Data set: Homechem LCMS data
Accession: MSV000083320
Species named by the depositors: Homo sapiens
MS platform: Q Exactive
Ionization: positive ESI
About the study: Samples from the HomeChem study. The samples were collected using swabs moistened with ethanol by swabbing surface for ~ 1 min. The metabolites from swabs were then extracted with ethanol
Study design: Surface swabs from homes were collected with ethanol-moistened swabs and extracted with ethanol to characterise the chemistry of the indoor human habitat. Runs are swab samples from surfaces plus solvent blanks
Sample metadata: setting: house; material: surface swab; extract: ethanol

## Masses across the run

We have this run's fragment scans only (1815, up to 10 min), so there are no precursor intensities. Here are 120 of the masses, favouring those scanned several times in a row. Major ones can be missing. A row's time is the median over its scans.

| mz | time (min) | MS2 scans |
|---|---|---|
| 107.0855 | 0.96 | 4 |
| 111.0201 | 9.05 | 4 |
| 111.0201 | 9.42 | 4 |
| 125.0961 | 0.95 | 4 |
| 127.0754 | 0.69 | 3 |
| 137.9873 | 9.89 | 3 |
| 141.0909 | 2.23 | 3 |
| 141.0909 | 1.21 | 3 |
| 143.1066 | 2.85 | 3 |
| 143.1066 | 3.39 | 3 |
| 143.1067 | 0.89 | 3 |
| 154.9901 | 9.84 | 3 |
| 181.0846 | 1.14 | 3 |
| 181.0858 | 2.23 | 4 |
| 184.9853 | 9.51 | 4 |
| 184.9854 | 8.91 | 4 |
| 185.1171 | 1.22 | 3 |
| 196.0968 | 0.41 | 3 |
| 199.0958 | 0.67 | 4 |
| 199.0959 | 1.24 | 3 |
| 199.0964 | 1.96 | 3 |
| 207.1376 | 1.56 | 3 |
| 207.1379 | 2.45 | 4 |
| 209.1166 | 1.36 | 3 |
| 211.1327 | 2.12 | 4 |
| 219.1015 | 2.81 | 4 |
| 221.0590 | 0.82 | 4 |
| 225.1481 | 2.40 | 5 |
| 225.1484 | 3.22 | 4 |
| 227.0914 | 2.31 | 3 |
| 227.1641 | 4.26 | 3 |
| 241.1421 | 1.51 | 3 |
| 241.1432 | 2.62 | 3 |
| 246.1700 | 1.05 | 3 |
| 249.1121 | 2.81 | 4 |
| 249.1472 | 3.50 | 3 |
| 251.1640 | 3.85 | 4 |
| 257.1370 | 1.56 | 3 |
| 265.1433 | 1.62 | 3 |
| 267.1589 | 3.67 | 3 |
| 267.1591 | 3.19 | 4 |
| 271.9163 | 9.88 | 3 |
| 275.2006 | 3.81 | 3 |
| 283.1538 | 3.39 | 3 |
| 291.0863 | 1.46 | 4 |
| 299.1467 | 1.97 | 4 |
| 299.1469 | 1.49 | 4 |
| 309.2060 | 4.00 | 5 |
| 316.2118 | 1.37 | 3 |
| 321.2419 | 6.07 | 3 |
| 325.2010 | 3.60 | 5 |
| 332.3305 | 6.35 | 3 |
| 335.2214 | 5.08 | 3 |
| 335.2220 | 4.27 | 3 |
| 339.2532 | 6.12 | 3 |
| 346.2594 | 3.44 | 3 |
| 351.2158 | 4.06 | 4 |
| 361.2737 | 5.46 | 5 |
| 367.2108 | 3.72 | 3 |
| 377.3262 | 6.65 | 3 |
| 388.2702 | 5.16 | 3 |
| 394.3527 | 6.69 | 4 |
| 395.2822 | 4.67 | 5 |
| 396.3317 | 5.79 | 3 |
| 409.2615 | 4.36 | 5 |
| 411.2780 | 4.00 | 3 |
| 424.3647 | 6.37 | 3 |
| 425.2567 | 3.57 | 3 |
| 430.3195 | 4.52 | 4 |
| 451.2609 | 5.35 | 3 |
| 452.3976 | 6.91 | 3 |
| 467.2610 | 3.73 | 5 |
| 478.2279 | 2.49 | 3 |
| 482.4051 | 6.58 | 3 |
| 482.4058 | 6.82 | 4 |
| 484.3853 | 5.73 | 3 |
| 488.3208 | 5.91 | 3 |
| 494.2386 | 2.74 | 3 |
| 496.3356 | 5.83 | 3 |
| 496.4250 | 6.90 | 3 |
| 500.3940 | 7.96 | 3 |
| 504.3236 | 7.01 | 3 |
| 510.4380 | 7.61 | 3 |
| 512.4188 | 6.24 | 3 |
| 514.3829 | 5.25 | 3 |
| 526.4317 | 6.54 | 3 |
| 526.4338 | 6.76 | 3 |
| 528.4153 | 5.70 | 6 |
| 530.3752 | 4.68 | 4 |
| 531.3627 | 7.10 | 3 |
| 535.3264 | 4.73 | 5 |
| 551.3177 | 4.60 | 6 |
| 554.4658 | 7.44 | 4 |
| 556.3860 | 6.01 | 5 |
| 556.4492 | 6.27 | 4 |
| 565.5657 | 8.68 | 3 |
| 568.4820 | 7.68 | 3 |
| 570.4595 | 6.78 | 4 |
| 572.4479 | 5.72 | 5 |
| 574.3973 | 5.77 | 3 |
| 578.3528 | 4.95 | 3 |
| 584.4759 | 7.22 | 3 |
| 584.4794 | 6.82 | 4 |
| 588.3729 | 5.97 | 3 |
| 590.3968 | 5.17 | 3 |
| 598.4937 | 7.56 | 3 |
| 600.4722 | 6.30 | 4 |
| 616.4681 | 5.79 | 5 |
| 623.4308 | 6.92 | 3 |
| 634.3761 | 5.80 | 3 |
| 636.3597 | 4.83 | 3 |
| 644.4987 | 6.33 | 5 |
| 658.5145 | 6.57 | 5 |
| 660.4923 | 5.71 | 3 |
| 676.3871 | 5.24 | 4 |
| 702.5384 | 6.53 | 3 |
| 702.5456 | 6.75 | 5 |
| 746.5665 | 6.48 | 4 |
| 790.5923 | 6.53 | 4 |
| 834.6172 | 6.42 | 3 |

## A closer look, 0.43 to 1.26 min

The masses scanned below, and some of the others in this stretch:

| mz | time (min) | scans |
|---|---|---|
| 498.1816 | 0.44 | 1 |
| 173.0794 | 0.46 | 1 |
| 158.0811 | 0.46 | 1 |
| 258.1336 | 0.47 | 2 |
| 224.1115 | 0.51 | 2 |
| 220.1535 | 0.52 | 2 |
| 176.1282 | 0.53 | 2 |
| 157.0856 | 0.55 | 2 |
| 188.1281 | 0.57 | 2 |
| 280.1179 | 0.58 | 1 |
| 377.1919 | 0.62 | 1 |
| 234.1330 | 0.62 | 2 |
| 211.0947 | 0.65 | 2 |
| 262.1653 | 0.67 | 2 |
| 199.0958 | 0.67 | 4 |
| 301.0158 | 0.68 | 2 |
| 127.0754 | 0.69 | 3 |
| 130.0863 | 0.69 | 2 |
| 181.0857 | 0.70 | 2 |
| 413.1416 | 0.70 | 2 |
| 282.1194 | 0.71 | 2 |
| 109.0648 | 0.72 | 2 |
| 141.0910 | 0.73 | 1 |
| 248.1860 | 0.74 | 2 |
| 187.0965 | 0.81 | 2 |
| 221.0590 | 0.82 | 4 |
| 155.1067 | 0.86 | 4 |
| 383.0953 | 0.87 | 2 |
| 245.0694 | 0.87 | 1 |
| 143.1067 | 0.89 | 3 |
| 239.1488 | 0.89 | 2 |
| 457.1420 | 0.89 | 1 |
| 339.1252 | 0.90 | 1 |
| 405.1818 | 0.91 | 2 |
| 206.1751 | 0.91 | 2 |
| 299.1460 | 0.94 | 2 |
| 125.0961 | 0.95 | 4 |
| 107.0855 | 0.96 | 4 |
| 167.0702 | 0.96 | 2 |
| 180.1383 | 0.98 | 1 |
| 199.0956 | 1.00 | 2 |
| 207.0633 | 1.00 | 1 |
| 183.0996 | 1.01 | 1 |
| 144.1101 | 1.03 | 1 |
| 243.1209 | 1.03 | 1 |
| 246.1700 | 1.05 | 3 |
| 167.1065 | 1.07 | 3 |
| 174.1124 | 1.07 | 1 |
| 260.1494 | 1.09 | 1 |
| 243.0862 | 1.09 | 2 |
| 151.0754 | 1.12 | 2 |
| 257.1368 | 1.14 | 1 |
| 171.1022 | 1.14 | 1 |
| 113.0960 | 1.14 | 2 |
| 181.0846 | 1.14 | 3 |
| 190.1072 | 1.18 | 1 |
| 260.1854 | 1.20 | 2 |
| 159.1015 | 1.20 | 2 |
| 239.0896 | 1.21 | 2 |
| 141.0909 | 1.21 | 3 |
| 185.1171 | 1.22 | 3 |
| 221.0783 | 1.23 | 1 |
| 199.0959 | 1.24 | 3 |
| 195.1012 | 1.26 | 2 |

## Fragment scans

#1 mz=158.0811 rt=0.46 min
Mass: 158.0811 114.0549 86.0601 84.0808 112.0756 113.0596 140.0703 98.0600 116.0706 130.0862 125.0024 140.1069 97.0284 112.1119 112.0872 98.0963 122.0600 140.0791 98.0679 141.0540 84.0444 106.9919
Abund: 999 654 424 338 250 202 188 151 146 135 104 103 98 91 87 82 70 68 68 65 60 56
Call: The ion is C7H12NO3+. Estimated probability 0.97.
Peaks:
  m/z 158.0811 C7H12NO3+ (precursor)
  m/z 141.0540 C7H9O3+ (NH3 lost)
  m/z 140.0703 C7H10NO2+ (H2O lost)
  m/z 130.0862 C6H12NO2+ (CO lost)
  m/z 122.0600 C7H8NO+ (2 H2O lost)
  m/z 116.0706 C5H10NO2+ (C2H2O lost)
  m/z 114.0549 C5H8NO2+ (C2H4O lost)
  m/z 113.0596 C6H9O2+ (CH3NO lost)
  m/z 112.0756 C6H10NO+ (CH2O2 lost)
  m/z 98.0600 C5H8NO+ (C2H4O2 lost)
  m/z 97.0284 C5H5O2+ (C2H7NO lost)
  m/z 86.0601 C4H8NO+ (C3H4O2 lost)
  m/z 84.0808 C5H10N+ (C2H2O3 lost)
  m/z 84.0444 C4H6NO+ (C3H6O2 lost)

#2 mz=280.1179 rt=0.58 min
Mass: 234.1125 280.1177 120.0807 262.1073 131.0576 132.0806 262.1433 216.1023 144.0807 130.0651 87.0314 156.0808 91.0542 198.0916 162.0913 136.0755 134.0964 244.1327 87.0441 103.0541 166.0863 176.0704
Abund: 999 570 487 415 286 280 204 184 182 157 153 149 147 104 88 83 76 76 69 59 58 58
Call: The ion is C14H18NO5+. Estimated probability 0.99.
Ranked candidates for C14H19NO6 [M+H-H2O]+:
  O=C(O)C(Cc1ccccc1)NCC(=O)C(O)C(O)CO, p=27%
  O=C(O)C(Cc1ccccc1)NCC1(O)OCC(O)C1O, p=11%
  something else, p=62%
Peaks:
  m/z 280.1177 C14H18NO5+ (precursor)
  m/z 262.1073 C14H16NO4+ (H2O lost)
  m/z 234.1125 C13H16NO3+ (CH2O2 lost)
  m/z 216.1023 C13H14NO2+ (CH2O2 + H2O lost)
  m/z 198.0916 C13H12NO+
  m/z 176.0704 C10H10NO2+
  m/z 166.0863 C9H12NO2+
  m/z 162.0913 C10H12NO+
  m/z 156.0808 C11H10N+
  m/z 144.0807 C10H10N+
  m/z 136.0755 C8H10NO+
  m/z 134.0964 C9H12N+
  m/z 132.0806 C9H10N+
  m/z 130.0651 C9H8N+
  m/z 120.0807 C8H10N+
  m/z 103.0541 C8H7+
  m/z 91.0542 C7H7+
  m/z 87.0441 C4H7O2+

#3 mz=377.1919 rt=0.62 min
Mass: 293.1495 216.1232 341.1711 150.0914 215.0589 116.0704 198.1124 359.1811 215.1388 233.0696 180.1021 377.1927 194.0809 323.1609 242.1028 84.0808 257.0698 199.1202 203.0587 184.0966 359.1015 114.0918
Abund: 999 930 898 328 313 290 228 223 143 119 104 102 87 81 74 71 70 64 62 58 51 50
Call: Ion C16H29N2O8+, likely [M+H]+ of C16H28N2O8; structure open. Estimated probability 0.88.
Ranked candidates for C16H28N2O8 [M+H]+:
  CC(C)C(NCC(=O)C(O)C(O)C(O)CO)C(=O)N1CCCC1C(=O)O (in silico), p=9%
  CC(C)C(NCC1(O)OC(CO)C(O)C1O)C(=O)N1CCCC1C(=O)O (in silico), p=5%
  something else, p=86%
Peaks:
  m/z 377.1927 C16H29N2O8+ (precursor)
  m/z 359.1811 C16H27N2O7+ (H2O lost)
  m/z 341.1711 C16H25N2O6+ (2 H2O lost)
  m/z 323.1609 C16H23N2O5+ (3 H2O lost)
  m/z 293.1495 C15H21N2O4+
  m/z 242.1028 C11H16NO5+
  m/z 216.1232 C10H18NO4+
  m/z 215.1388 C10H19N2O3+
  m/z 198.1124 C10H16NO3+
  m/z 194.0809 C10H12NO3+
  m/z 184.0966 C9H14NO3+
  m/z 180.1021 C10H14NO2+
  m/z 150.0914 C9H12NO+
  m/z 116.0704 C5H10NO2+
  m/z 114.0918 C6H12NO+
  m/z 84.0808 C5H10N+

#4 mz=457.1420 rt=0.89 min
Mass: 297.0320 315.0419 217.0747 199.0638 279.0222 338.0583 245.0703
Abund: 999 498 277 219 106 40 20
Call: No confident match or formula.

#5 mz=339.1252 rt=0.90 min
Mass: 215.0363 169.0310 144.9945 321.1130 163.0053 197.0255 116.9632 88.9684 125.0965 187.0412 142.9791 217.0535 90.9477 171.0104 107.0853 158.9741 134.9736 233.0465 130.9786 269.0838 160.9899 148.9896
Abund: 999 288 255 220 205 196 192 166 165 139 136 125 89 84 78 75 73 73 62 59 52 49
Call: Reads as iron adduct ion (FeC16H27O4+). Estimated probability 0.82.

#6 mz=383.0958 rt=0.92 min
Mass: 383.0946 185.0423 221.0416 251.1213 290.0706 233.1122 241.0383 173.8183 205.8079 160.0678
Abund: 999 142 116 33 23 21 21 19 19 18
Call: Best ion formula, uncertain: C15H20NaO10+. A better scan would help confirm this. Estimated probability 0.87.
Ranked candidates for C15H20O10 [M+Na]+:
  COc1cc(C(=O)O)c(OC)cc1OC1OC(CO)C(O)C(O)C1O (in silico), p=6%
  Glucosyringic acid, COc1cc(C(=O)O)cc(OC)c1OC1OC(CO)C(O)C(O)C1O, p=5%
  COc1cc(C(=O)OC2OC(CO)C(O)C(O)C2O)cc(O)c1OC, p=5%
  Benzoic acid + 1O, 2MeO, O-Hex, COc1cc(C(=O)OC2OC(CO)C(O)C(O)C2O)cc(OC)c1O, p=5%
  something else, p=79%
Peaks:
  m/z 383.0946 C15H20NaO10+ (precursor)
  m/z 221.0416 C9H10NaO5+
  m/z 185.0423 C6H10NaO5+

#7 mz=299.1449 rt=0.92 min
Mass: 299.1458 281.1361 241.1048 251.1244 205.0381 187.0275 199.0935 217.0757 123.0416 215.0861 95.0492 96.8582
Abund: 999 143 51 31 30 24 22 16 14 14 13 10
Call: Best ion formula, uncertain: C13H24NaO6+. Estimated probability 0.56.
Peaks:
  m/z 299.1458 C13H24NaO6+ (precursor)
  m/z 281.1361 C13H22NaO5+ (H2O lost)
  m/z 251.1244 C12H20NaO4+ (CH4O2 lost)
  m/z 241.1048 C10H18NaO5+ (C3H6O lost)
  m/z 199.0935 C8H16NaO4+
  m/z 123.0416 C5H8NaO2+
  m/z 95.0492 C6H7O+

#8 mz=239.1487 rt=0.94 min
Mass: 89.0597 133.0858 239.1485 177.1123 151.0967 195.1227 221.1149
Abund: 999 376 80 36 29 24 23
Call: [M+H]+ of C10H22O6, probably pentaethylene glycol, OCCOCCOCCOCCOCCO. Estimated probability 0.89.
Ranked candidates for C10H22O6 [M+H]+:
  pentaethylene glycol, OCCOCCOCCOCCOCCO, p=89%
  something else, p=11%
Peaks:
  m/z 239.1485 C10H23O6+ (precursor)
  m/z 89.0597 C4H9O2+ (piece *CCOCCO)

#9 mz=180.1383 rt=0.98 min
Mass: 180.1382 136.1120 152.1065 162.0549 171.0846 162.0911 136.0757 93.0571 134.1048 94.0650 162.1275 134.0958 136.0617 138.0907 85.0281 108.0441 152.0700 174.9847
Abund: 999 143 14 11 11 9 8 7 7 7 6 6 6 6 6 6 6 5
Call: The ion is C11H18NO+. Estimated probability 1.00.
Peaks:
  m/z 180.1382 C11H18NO+ (precursor)
  m/z 162.1275 C11H16N+ (H2O lost)
  m/z 152.1065 C9H14NO+ (C2H4 lost)
  m/z 138.0907 C8H12NO+ (C3H6 lost)
  m/z 136.1120 C9H14N+ (C2H4O lost)
  m/z 136.0757 C8H10NO+ (C3H8 lost)
  m/z 134.0958 C9H12N+ (C2H6O lost)
  m/z 108.0441 C6H6NO+ (C5H12 lost)
  m/z 94.0650 C6H8N+ (C5H10O lost)

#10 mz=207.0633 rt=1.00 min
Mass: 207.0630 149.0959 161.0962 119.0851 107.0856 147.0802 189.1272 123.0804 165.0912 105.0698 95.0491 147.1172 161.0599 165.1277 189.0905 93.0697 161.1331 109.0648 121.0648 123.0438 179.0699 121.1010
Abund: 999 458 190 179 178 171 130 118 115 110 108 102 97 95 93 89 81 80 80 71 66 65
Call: Low-mass fragments fit 123.0438 C7H7O2+, 121.0648 C8H9O+, 119.0851 C9H11+, 109.0648 C7H9O+, 107.0856 C8H11+, 105.0698 C8H9+, 95.0491 C6H7O+, 93.0697 C7H9+.

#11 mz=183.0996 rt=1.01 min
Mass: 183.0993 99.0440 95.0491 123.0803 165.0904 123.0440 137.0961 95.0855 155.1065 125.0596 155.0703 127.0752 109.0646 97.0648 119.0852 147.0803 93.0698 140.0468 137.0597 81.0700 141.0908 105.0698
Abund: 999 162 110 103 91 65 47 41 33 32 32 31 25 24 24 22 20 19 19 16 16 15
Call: Low-mass fragments fit 155.1065 C9H15O2+, 141.0908 C8H13O2+, 137.0961 C9H13O+, 127.0752 C7H11O2+, 125.0596 C7H9O2+, 123.0440 C7H7O2+, 119.0852 C9H11+, 109.0646 C7H9O+, 105.0698 C8H9+, 99.0440 C5H7O2+, 95.0855 C7H11+, 95.0491 C6H7O+, 93.0698 C7H9+.

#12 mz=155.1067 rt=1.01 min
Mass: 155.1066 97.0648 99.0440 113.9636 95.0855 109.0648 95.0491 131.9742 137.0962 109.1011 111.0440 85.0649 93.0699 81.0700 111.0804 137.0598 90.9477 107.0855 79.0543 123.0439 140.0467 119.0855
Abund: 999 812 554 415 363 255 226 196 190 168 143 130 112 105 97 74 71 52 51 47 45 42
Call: Ion C9H15O2+, likely [M+H]+ of C9H14O2; structure open. Estimated probability 0.85.
Peaks:
  m/z 155.1066 C9H15O2+ (precursor)
  m/z 137.0962 C9H13O+ (H2O lost)
  m/z 119.0855 C9H11+ (2 H2O lost)
  m/z 111.0804 C7H11O+ (C2H4O lost)
  m/z 111.0440 C6H7O2+ (C3H8 lost)
  m/z 109.1011 C8H13+ (CH2O2 lost)
  m/z 109.0648 C7H9O+ (C2H6O lost)
  m/z 107.0855 C8H11+ (CH4O2 lost)
  m/z 99.0440 C5H7O2+ (C4H8 lost)
  m/z 97.0648 C6H9O+ (C3H6O lost)
  m/z 95.0855 C7H11+ (C2H4O2 lost)
  m/z 95.0491 C6H7O+ (C3H8O lost)
  m/z 93.0699 C7H9+ (C2H6O2 lost)
  m/z 85.0649 C5H9O+ (C4H6O lost)
  m/z 81.0700 C6H9+ (C3H6O2 lost)
  m/z 79.0543 C6H7+ (C3H8O2 lost)

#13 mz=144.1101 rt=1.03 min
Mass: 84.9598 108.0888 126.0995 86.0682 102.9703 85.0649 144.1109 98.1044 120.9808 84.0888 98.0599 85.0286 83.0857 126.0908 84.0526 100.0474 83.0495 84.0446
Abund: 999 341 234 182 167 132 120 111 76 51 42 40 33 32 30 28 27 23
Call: The ion is C8H15O2+. The selected precursor is its M+1 isotope peak.

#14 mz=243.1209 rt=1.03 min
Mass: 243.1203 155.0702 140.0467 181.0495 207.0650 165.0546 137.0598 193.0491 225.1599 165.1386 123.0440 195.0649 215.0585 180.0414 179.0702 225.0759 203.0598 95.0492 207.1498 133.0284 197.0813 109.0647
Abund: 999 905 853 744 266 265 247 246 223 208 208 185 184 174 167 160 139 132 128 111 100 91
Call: Low-mass fragments fit 155.0702 C8H11O3+, 137.0598 C8H9O2+, 123.0440 C7H7O2+, 109.0647 C7H9O+, 95.0492 C6H7O+.

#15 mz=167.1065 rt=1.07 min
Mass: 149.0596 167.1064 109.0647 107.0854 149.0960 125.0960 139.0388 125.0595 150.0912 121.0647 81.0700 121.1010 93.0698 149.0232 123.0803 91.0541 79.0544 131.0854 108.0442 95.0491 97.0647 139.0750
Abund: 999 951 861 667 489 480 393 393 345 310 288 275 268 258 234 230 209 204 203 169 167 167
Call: Ion C10H15O2+, likely [M+H]+ of C10H14O2; structure open. Estimated probability 0.83.
Peaks:
  m/z 167.1064 C10H15O2+ (precursor)
  m/z 149.0960 C10H13O+ (H2O lost)
  m/z 139.0750 C8H11O2+ (C2H4 lost)
  m/z 131.0854 C10H11+ (2 H2O lost)
  m/z 125.0595 C7H9O2+ (C3H6 lost)
  m/z 121.0647 C8H9O+ (C2H6O lost)
  m/z 109.0647 C7H9O+ (C3H6O lost)
  m/z 107.0854 C8H11+ (C2H4O2 lost)
  m/z 97.0647 C6H9O+ (C4H6O lost)
  m/z 95.0491 C6H7O+ (C4H8O lost)
  m/z 93.0698 C7H9+ (C3H6O2 lost)
  m/z 91.0541 C7H7+ (C3H8O2 lost)
  m/z 81.0700 C6H9+ (C4H6O2 lost)
  m/z 79.0544 C6H7+ (C4H8O2 lost)

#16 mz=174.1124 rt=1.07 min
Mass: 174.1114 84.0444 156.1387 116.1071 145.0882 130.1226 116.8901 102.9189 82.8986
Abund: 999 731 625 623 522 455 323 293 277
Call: Best ion formula, uncertain: C8H16NO3+.

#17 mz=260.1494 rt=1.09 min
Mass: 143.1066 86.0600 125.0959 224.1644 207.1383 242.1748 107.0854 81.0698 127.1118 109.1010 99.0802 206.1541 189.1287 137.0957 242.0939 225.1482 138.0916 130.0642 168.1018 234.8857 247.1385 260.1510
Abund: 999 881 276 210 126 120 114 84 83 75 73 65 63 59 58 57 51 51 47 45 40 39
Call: Best ion formula, uncertain: C12H22NO5+. Estimated probability 0.51.
Peaks:
  m/z 260.1510 C12H22NO5+ (precursor)
  m/z 168.1018 C9H14NO2+ (C3H8O3 lost)
  m/z 143.1066 C8H15O2+
  m/z 138.0916 C8H12NO+
  m/z 137.0957 C9H13O+
  m/z 130.0642 C9H8N+
  m/z 127.1118 C8H15O+
  m/z 109.1010 C8H13+
  m/z 107.0854 C8H11+
  m/z 99.0802 C6H11O+
  m/z 86.0600 C4H8NO+
  m/z 81.0698 C6H9+

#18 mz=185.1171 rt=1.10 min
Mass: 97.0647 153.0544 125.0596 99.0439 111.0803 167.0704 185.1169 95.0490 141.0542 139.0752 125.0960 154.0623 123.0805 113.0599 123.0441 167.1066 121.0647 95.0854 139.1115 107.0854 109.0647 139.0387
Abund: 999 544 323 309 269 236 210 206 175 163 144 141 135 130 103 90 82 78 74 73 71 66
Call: Ion C10H17O3+, likely [M+H]+ of C10H16O3; structure open. Estimated probability 0.86.
Peaks:
  m/z 185.1169 C10H17O3+ (precursor)
  m/z 167.1066 C10H15O2+ (H2O lost)
  m/z 141.0542 C7H9O3+ (C3H8 lost)
  m/z 139.1115 C9H15O+ (CH2O2 lost)
  m/z 139.0752 C8H11O2+ (C2H6O lost)
  m/z 125.0596 C7H9O2+ (C3H8O lost)
  m/z 123.0441 C7H7O2+
  m/z 121.0647 C8H9O+
  m/z 113.0599 C6H9O2+ (C4H8O lost)
  m/z 111.0803 C7H11O+ (C3H6O2 lost)
  m/z 109.0647 C7H9O+ (C3H8O2 lost)
  m/z 107.0854 C8H11+ (C2H6O3 lost)
  m/z 99.0439 C5H7O2+ (C5H10O lost)
  m/z 97.0647 C6H9O+ (C4H8O2 lost)
  m/z 95.0854 C7H11+ (C3H6O3 lost)
  m/z 95.0490 C6H7O+ (C4H10O2 lost)

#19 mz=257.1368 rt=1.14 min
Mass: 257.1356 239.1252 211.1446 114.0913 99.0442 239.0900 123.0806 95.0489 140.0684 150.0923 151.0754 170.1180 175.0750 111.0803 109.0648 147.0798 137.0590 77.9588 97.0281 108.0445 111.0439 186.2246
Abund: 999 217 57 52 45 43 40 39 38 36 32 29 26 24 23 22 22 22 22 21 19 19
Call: Losses from the precursor: H2O to 239.1252. Low-mass fragments fit 114.0913 C6H12NO+, 111.0803 C7H11O+, 111.0439 C6H7O2+, 109.0648 C7H9O+, 108.0445 C6H6NO+, 99.0442 C5H7O2+, 97.0281 C5H5O2+, 95.0489 C6H7O+.

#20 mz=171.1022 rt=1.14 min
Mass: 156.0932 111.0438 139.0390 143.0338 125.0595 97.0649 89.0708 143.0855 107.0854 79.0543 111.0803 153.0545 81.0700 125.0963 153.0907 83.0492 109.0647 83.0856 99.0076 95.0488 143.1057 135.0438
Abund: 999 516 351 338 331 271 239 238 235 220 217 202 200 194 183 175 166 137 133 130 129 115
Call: Ion C9H15O3+, likely [M+H]+ of C9H14O3; structure open. Estimated probability 0.78.
Ranked candidates for C9H14O3 [M+H]+:
  4-hydroxybut-2-enyl 2-methylbut-2-enoate, CC=C(C)C(=O)OCC=CCO, p=15%
  4-hydroxybut-2-enyl 3-methylbut-2-enoate, CC(C)=CC(=O)OCC=CCO, p=7%
  2-(Diethoxymethyl)furan, CCOC(OCC)c1ccco1, p=4%
  something else, p=74%
Peaks:
  m/z 153.0907 C9H13O2+ (H2O lost)
  m/z 143.1057 C8H15O2+ (CO lost)
  m/z 125.0595 C7H9O2+ (C2H6O lost)
  m/z 111.0803 C7H11O+ (C2H4O2 lost)
  m/z 111.0438 C6H7O2+ (C3H8O lost)
  m/z 109.0647 C7H9O+ (C2H6O2 lost)
  m/z 107.0854 C8H11+ (CH2O2 + H2O lost)
  m/z 99.0076 C4H3O3+ (C5H12 lost)
  m/z 97.0649 C6H9O+ (C3H6O2 lost)
  m/z 95.0488 C6H7O+ (C3H8O2 lost)
  m/z 83.0856 C6H11+ (C3H4O3 lost)
  m/z 83.0492 C5H7O+ (C4H8O2 lost)
  m/z 81.0700 C6H9+ (C3H6O3 lost)
  m/z 79.0543 C6H7+ (C3H8O3 lost)

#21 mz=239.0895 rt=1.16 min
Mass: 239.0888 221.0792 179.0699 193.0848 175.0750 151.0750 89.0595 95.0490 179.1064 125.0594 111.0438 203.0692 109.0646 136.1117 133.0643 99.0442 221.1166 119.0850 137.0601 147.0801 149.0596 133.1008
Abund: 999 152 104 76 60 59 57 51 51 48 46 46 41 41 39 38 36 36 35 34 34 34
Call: Ion C10H16NaO5+, likely [M+Na]+ of C10H16O5; structure open. A better scan would help confirm this. Estimated probability 0.84.
Peaks:
  m/z 239.0888 C10H16NaO5+ (precursor)
  m/z 221.0792 C10H14NaO4+ (H2O lost)
  m/z 179.0699 C10H11O3+
  m/z 151.0750 C9H11O2+
  m/z 149.0596 C9H9O2+
  m/z 147.0801 C10H11O+
  m/z 137.0601 C8H9O2+
  m/z 133.0643 C9H9O+
  m/z 125.0594 C7H9O2+
  m/z 119.0850 C9H11+
  m/z 111.0438 C6H7O2+
  m/z 109.0646 C7H9O+
  m/z 99.0442 C5H7O2+
  m/z 95.0490 C6H7O+
  m/z 89.0595 C4H9O2+

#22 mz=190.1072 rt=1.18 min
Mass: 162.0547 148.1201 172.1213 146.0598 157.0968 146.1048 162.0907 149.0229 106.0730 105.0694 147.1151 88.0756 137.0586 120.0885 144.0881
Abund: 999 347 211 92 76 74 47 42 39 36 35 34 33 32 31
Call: Best ion formula, uncertain: C8H16NO4+. A better scan would help confirm this.

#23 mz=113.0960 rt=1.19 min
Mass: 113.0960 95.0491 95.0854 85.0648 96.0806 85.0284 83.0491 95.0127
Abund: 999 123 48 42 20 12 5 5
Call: Ion C7H13O+, likely [M+H]+ of C7H12O; structure open.

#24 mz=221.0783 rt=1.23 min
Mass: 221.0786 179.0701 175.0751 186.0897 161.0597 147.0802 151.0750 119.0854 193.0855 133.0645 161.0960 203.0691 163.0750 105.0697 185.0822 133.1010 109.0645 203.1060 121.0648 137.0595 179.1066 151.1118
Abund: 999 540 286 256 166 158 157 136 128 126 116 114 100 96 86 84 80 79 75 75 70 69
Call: Ion C10H14NaO4+, likely [M+Na]+ of C10H14O4; structure open. Estimated probability 0.80.
Peaks:
  m/z 221.0786 C10H14NaO4+ (precursor)
  m/z 179.0701 C10H11O3+
  m/z 163.0750 C10H11O2+
  m/z 161.0597 C10H9O2+
  m/z 151.0750 C9H11O2+ (CH3NaO2 lost)
  m/z 147.0802 C10H11O+
  m/z 137.0595 C8H9O2+ (C2H5NaO2 lost)
  m/z 133.0645 C9H9O+
  m/z 121.0648 C8H9O+
  m/z 119.0854 C9H11+
  m/z 109.0645 C7H9O+
  m/z 105.0697 C8H9+

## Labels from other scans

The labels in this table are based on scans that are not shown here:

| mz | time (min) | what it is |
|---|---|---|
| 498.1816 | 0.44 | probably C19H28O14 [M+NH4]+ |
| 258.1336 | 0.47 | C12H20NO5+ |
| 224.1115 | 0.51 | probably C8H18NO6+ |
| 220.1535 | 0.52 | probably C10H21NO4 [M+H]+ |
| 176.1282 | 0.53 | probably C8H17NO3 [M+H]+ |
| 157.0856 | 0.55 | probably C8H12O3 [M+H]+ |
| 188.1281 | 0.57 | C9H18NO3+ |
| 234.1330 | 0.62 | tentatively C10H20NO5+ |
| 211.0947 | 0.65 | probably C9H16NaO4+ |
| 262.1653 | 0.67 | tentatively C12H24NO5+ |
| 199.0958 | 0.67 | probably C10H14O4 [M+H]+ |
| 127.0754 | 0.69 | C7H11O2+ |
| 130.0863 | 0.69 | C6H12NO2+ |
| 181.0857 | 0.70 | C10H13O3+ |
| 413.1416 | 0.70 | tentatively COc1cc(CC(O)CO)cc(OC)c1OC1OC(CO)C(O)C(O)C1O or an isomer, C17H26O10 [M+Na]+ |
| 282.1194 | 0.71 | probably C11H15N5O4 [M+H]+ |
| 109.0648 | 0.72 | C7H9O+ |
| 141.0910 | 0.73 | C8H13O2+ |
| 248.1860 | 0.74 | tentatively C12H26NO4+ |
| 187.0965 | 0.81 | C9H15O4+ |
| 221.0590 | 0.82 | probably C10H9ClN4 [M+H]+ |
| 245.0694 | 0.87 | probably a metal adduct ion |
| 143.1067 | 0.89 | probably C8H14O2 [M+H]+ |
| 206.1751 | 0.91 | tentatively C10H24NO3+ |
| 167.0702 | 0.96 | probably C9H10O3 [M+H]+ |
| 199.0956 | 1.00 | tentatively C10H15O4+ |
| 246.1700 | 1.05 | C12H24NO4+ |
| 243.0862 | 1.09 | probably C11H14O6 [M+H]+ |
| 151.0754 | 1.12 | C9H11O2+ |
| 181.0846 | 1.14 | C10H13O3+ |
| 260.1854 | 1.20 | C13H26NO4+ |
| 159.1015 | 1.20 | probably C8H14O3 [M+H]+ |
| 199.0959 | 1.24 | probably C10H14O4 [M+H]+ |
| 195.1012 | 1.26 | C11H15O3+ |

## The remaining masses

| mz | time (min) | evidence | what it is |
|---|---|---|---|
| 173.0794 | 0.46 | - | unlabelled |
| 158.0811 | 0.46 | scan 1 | C7H12NO3+ |
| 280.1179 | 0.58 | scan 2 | C14H18NO5+ |
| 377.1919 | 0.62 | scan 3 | probably C16H28N2O8 [M+H]+ |
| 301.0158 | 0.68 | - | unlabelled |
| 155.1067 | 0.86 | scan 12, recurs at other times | probably C9H14O2 [M+H]+ (perhaps background, or a peak's tail) |
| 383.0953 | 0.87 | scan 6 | tentatively C15H20NaO10+ |
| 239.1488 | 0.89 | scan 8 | likely pentaethylene glycol, C10H22O6 [M+H]+, usually a lab contaminant |
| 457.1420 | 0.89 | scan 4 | unlabelled |
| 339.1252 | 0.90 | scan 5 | probably an iron adduct ion |
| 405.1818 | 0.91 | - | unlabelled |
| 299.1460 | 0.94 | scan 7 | tentatively C13H24NaO6+ |
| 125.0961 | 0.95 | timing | probably [M+H-H2O]+ of the molecule that gives 143.1067 (C8H14O2) |
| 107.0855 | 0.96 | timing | probably [M+H-2H2O]+ of the molecule that gives 143.1067 (C8H14O2) |
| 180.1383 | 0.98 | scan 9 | C11H18NO+ |
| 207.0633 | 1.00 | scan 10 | unlabelled |
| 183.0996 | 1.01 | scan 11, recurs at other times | unlabelled (perhaps background, or a peak's tail) |
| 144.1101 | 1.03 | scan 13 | perhaps an isotope peak of C8H15O2+ |
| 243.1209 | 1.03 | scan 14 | unlabelled |
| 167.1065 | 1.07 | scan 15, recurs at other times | probably C10H14O2 [M+H]+ (perhaps background, or a peak's tail) |
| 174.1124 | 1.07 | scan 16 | tentatively C8H16NO3+ |
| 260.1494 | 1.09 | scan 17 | tentatively C12H22NO5+ |
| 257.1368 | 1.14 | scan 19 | unlabelled |
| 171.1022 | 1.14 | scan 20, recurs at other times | probably C9H14O3 [M+H]+ (perhaps background, or a peak's tail) |
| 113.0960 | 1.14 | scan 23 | probably C7H12O [M+H]+ |
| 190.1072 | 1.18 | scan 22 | tentatively C8H16NO4+ |
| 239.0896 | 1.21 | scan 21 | probably C10H16O5 [M+Na]+ |
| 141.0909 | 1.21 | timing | probably [M+H-H2O]+ of the molecule that gives 159.1015 (C8H14O3) |
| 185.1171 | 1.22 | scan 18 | probably C10H16O3 [M+H]+ |
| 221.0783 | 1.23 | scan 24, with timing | probably [M+Na]+ of the molecule that gives 199.0959 (C10H14O4) |

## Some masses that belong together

- At 0.89 min, 3 masses probably come from one molecule, C8H14O2: 143.1067 [M+H]+, 125.0961 [M+H-H2O]+ and 107.0855 [M+H-2H2O]+.
- At 1.20 min, 2 masses probably come from one molecule, C8H14O3: 159.1015 [M+H]+ and 141.0909 [M+H-H2O]+.
- At 1.24 min, 2 masses probably come from one molecule, C10H14O4: 199.0959 [M+H]+ and 221.0783 [M+Na]+.